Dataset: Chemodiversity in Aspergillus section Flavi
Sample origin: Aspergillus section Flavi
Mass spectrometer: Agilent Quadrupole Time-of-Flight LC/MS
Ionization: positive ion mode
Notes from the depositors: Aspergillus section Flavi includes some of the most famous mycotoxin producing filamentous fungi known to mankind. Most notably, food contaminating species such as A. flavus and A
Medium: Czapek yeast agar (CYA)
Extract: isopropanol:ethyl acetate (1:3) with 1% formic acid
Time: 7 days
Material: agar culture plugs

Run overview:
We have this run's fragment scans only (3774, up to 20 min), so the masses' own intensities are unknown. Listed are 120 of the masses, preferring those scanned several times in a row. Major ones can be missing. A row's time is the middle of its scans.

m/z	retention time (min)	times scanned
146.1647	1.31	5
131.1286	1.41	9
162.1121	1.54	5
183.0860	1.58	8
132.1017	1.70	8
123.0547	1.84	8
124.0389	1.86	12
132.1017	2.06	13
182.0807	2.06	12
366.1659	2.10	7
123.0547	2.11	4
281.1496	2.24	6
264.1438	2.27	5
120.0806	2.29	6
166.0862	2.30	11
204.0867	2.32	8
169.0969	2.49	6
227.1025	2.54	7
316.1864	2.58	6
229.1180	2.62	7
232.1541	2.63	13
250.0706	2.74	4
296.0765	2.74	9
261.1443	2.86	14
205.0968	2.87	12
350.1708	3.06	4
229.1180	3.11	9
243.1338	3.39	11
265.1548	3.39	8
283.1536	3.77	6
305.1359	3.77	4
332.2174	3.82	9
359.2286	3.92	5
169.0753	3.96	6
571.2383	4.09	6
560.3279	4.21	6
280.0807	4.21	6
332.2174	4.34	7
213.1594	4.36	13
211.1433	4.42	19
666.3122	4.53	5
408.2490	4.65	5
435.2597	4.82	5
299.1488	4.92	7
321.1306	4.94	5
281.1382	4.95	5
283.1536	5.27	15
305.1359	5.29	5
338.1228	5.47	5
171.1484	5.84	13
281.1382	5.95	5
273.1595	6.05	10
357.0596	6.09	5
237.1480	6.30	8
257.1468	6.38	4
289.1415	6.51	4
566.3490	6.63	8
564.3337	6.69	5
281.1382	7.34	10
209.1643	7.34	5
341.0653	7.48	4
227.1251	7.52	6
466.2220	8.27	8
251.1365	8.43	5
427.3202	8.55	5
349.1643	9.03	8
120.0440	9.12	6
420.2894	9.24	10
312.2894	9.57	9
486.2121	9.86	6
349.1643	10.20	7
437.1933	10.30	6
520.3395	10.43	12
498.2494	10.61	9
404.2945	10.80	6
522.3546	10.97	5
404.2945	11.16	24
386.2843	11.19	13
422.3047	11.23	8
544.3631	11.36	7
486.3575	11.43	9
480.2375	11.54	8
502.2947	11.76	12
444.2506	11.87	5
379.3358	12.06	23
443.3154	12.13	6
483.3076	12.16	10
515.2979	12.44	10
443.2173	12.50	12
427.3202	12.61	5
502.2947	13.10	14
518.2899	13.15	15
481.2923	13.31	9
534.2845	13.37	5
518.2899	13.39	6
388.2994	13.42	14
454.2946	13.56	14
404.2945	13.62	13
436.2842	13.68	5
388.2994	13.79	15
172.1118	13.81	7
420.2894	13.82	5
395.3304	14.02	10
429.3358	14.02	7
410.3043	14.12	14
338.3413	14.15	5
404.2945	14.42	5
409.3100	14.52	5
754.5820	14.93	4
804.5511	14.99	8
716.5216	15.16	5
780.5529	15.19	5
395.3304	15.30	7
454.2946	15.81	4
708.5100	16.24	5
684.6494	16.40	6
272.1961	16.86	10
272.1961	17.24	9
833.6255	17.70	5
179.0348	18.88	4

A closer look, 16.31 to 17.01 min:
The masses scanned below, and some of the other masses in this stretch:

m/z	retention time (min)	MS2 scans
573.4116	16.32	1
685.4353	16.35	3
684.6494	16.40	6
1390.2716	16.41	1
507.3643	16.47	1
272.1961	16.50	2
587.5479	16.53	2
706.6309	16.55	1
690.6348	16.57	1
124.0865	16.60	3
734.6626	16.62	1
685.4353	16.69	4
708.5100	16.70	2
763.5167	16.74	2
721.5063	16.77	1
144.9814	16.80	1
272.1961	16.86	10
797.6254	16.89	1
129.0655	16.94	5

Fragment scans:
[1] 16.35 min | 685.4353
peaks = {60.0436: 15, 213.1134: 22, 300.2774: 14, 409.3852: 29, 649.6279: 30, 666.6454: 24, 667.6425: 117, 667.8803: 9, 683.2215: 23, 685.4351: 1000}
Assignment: Ion formula C42H63NaO4P+; adduct and structure open. This ion alone may not settle the call.

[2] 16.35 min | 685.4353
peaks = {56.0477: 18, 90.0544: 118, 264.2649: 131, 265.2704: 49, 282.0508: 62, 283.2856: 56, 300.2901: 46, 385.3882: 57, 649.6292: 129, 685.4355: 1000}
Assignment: Ion formula C42H63NaO4P+; adduct and structure open. This ion alone may not settle the call.

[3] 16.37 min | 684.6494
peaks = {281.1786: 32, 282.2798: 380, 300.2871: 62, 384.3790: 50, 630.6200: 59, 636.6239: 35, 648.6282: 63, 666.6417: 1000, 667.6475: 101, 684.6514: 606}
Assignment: Tentatively the lipid Cer 42:0;O4 (C42H85NO5, [M+H]+). Confidence 0.55.
Fragment ions: 282.2798 C18H36NO+; 630.6200 C42H80NO2+; 648.6282 C42H82NO3+; 666.6417 C42H84NO4+; 684.6514 C42H86NO5+ precursor

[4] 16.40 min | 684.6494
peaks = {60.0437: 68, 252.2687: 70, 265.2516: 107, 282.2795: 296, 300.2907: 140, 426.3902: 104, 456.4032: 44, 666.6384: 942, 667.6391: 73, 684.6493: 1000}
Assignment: Tentatively the lipid Cer 42:0;O4 (C42H85NO5, [M+H]+). Confidence 0.55.
Fragment ions: 60.0437 C2H6NO+; 252.2687 C17H34N+; 265.2516 C18H33O+; 282.2795 C18H36NO+; 300.2907 C18H38NO2+; 456.4032 C27H54NO4+; 666.6384 C42H84NO4+; 684.6493 C42H86NO5+ precursor

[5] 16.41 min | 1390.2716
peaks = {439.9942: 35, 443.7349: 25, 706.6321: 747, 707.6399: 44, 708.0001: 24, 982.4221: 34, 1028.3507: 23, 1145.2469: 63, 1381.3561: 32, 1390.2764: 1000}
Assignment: Appears at about the same time as scan 3, and the two masses fit one molecule, C42H85NO5, as [M+H]+ there and [2M+Na]+ here. That would make the ion C84H170N2NaO10+.

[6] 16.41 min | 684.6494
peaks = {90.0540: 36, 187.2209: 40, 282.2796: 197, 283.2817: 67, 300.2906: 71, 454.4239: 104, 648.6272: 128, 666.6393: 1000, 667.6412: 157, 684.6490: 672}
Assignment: Tentatively the lipid Cer 42:0;O4 (C42H85NO5, [M+H]+). Confidence 0.55.
Fragment ions: 282.2796 C18H36NO+; 300.2906 C18H38NO2+; 454.4239 C28H56NO3+; 648.6272 C42H82NO3+; 666.6393 C42H84NO4+; 684.6490 C42H86NO5+ precursor

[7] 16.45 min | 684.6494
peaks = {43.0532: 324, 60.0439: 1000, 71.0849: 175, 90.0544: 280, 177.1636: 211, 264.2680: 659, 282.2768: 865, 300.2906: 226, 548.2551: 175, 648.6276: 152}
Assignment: Ion C42H86NO5+, likely [M+H]+ of C42H85NO5; structure open. Confidence 0.85.
Fragment ions: 43.0532 C3H7+; 60.0439 C2H6NO+; 71.0849 C5H11+; 90.0544 C3H8NO2+; 177.1636 C13H21+; 264.2680 C18H34N+; 300.2906 C18H38NO2+; 648.6276 C42H82NO3+

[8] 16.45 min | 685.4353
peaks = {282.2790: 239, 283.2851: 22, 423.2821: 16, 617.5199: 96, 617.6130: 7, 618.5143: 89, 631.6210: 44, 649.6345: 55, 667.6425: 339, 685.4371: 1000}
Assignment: Tentative composition C42H63NaO4P+. This ion alone may not settle the call.

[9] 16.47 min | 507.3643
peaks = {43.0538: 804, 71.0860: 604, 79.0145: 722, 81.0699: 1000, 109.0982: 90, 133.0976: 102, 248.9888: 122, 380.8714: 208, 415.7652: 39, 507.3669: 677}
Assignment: Tentative composition C28H52NaO6+.
Fragment ions: 43.0538 C3H7+; 71.0860 C5H11+; 79.0145 C3H4NaO+; 81.0699 C6H9+; 507.3669 C28H52NaO6+ precursor

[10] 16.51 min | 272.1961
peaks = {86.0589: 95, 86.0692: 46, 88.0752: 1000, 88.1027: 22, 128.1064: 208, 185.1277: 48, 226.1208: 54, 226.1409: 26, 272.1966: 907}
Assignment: Formula candidates: C13H26N3O3+, score 0.53. Top candidate: [M+H]+ of C13H25N3O3. If C13H26N3O3+: fragment formulas: 185.1277 C9H17N2O2+, 128.1064 C7H14NO+, 88.0752 C4H10NO+, 86.0589 C4H8NO+. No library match.

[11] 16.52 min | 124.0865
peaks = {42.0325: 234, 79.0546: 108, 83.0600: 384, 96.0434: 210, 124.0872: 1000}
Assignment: Ion formula C6H10N3+; adduct and structure open.

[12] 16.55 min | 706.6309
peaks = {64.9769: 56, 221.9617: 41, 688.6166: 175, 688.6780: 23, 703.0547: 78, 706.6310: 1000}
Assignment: Tentative composition C42H85NNaO5+. This ion alone may not settle the call.

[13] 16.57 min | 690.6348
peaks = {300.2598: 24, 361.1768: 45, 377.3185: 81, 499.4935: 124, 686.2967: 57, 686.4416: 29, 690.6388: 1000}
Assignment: Tentative composition C42H85NNaO4+. This ion alone may not settle the call.

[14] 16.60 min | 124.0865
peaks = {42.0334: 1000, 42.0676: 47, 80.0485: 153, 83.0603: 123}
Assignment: Ion C6H10N3+, likely [M+H]+ of C6H9N3; structure open. Confidence 0.83.
Ranked candidates for C6H9N3 [M+H]+: 2,4,6-trimethyl-1,3,5-triazine, Cc1nc(C)nc(C)n1: 23%; something else: 77%
Fragment ions: 42.0334 C2H4N+; 80.0485 C5H6N+; 83.0603 C4H7N2+

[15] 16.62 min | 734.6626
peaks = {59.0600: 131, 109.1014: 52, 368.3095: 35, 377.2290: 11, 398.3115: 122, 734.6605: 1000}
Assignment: Ion formula C44H89NNaO5+; adduct and structure open. This ion alone may not settle the call.

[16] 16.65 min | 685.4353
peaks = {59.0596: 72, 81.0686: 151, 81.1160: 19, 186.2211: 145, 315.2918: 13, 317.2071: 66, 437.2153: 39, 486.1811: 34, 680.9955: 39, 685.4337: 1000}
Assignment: Tentative composition C42H63NaO4P+. This ion alone may not settle the call.

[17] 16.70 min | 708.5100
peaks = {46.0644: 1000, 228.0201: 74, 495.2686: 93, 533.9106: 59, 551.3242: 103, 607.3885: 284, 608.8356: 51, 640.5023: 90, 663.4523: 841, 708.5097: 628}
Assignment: Losses from the precursor: C2H7N to 663.4523. Fragments with one fitting formula: 46.0644 C2H8N+. No confident formula. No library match.

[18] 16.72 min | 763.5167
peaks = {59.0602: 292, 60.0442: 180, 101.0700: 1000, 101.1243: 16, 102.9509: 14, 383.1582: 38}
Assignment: Fragments with one fitting formula: 101.0700 C4H9N2O+, 60.0442 C2H6NO+, 59.0602 C2H7N2+. No confident formula. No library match.

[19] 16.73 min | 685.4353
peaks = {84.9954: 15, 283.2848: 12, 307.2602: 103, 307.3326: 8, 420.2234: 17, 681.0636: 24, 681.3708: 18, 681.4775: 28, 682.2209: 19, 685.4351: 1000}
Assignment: Ion formula C42H63NaO4P+; adduct and structure open. This ion alone may not settle the call.

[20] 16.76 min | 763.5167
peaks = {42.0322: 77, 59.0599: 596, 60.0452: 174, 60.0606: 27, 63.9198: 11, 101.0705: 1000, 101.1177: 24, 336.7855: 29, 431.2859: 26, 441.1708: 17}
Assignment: Fragments with one fitting formula: 101.0705 C4H9N2O+, 59.0599 C2H7N2+. No confident formula. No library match.

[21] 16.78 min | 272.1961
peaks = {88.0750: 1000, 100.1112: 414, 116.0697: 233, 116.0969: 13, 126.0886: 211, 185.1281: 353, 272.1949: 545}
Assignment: Tentative composition C13H26N3O3+. A better scan would help confirm this. Confidence 0.69.
Fragment ions: 88.0750 C4H10NO+; 100.1112 C6H14N+; 116.0697 C5H10NO2+; 185.1281 C9H17N2O2+; 272.1949 C13H26N3O3+ precursor

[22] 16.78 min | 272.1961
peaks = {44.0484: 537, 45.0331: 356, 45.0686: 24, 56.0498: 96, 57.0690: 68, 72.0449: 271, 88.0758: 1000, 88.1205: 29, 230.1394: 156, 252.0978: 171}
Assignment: Tentative composition C13H26N3O3+. A better scan would help confirm this. Confidence 0.69.
Fragment ions: 44.0484 C2H6N+; 45.0331 C2H5O+; 56.0498 C3H6N+; 57.0690 C4H9+; 72.0449 C3H6NO+; 88.0758 C4H10NO+

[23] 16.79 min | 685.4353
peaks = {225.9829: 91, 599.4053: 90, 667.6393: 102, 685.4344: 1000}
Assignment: Ion formula C42H63NaO4P+; adduct and structure open. This ion alone may not settle the call.

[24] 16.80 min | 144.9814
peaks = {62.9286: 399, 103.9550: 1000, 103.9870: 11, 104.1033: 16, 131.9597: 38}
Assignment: Ion formula C2H7ClO3P+; adduct and structure open. A better scan would help confirm this. Some main peaks are unassigned, so the spectrum may be mixed.

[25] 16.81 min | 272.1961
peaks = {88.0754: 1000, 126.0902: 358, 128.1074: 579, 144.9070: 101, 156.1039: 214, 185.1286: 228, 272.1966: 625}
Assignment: Tentative composition C13H26N3O3+. A better scan would help confirm this. Confidence 0.69.
Fragment ions: 88.0754 C4H10NO+; 126.0902 C7H12NO+; 128.1074 C7H14NO+; 185.1286 C9H17N2O2+; 272.1966 C13H26N3O3+ precursor

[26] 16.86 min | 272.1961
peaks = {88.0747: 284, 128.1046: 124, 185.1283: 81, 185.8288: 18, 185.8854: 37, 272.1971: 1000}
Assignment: Tentative composition C13H26N3O3+. A better scan would help confirm this. Confidence 0.69.
Fragment ions: 88.0747 C4H10NO+; 185.1283 C9H17N2O2+; 272.1971 C13H26N3O3+ precursor

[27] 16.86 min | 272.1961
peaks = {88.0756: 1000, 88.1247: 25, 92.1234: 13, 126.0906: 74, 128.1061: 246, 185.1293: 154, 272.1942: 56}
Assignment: Tentative composition C13H26N3O3+. A better scan would help confirm this. Confidence 0.69.
Fragment ions: 88.0756 C4H10NO+; 126.0906 C7H12NO+; 128.1061 C7H14NO+; 272.1942 C13H26N3O3+ precursor

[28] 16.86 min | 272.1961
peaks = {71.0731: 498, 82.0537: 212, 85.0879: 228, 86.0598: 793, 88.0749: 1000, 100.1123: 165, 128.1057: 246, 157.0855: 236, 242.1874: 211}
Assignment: Tentative composition C13H26N3O3+. A better scan would help confirm this. Confidence 0.69.
Fragment ions: 86.0598 C4H8NO+; 88.0749 C4H10NO+; 100.1123 C6H14N+; 157.0855 C8H13O3+

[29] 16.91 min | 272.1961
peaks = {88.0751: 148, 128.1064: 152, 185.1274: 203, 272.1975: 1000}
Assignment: Tentative composition C13H26N3O3+. A better scan would help confirm this. Confidence 0.69.
Fragment ions: 88.0751 C4H10NO+; 128.1064 C7H14NO+; 185.1274 C9H17N2O2+; 272.1975 C13H26N3O3+ precursor

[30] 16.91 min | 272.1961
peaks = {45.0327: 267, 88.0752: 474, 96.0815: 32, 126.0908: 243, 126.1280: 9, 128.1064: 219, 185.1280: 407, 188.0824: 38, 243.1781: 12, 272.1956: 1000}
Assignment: Tentative composition C13H26N3O3+. A better scan would help confirm this. Confidence 0.67.
Fragment ions: 45.0327 C2H5O+; 88.0752 C4H10NO+; 96.0815 C6H10N+; 126.0908 C7H12NO+; 128.1064 C7H14NO+; 185.1280 C9H17N2O2+; 272.1956 C13H26N3O3+ precursor

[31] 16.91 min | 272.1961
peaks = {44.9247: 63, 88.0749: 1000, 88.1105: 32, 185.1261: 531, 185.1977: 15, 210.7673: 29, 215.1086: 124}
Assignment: Tentative composition C13H26N3O3+. A better scan would help confirm this. Confidence 0.69.
Fragment ions: 88.0749 C4H10NO+

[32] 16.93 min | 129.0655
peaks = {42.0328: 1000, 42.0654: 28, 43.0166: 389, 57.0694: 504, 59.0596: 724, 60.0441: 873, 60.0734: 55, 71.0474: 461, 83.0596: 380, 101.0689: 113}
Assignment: Ion C5H9N2O2+, likely [M+H]+ of C5H8N2O2; structure open. A better scan would help confirm this. Confidence 0.83.
Fragment ions: 42.0328 C2H4N+; 57.0694 C4H9+; 59.0596 C2H7N2+; 60.0441 C2H6NO+; 83.0596 C4H7N2+

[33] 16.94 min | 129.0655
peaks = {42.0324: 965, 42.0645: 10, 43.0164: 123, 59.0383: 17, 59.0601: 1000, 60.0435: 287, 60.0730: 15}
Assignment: Ion C5H9N2O2+, likely [M+H]+ of C5H8N2O2; structure open. A better scan would help confirm this. Confidence 0.78.
Fragment ions: 59.0601 C2H7N2+; 60.0435 C2H6NO+

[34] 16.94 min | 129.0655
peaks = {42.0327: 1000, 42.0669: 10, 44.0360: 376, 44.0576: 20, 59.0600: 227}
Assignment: Ion C5H9N2O2+, likely [M+H]+ of C5H8N2O2; structure open.

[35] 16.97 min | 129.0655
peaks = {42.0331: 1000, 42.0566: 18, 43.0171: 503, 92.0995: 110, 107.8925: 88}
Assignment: Ion formula C5H9N2O2+; adduct and structure open. A better scan would help confirm this. Confidence 0.97.
Fragment ions: 42.0331 C2H4N+; 43.0171 C2H3O+

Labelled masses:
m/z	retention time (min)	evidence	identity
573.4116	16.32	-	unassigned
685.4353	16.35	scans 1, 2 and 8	probably C42H63NaO4P+
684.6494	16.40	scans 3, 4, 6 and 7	tentatively Cer 42:0;O4, C42H85NO5 [M+H]+
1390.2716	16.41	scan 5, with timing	probably [2M+Na]+ of the molecule that gives 684.6494 (tentatively Cer 42:0;O4)
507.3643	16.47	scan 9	tentatively C28H52NaO6+
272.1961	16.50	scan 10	unassigned
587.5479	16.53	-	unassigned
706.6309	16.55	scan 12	tentatively C42H85NNaO5+
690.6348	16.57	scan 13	tentatively C42H85NNaO4+
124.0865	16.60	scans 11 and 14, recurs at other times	probably C6H9N3 [M+H]+ (perhaps background, or a peak's tail)
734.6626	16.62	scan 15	probably C44H89NNaO5+
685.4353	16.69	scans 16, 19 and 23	tentatively C42H63NaO4P+
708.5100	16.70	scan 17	unassigned
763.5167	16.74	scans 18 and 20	unassigned
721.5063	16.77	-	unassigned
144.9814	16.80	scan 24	probably C2H7ClO3P+ (the spectrum may be mixed)
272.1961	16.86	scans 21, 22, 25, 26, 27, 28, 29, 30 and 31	tentatively C13H26N3O3+
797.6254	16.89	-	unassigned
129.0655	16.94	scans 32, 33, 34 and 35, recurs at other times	probably C5H8N2O2 [M+H]+ (perhaps background, or a peak's tail)

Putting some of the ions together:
- At 16.40 min, 2 masses probably come from one molecule, tentatively Cer 42:0;O4 (C42H85NO5): 684.6494 [M+H]+ and 1390.2716 [2M+Na]+.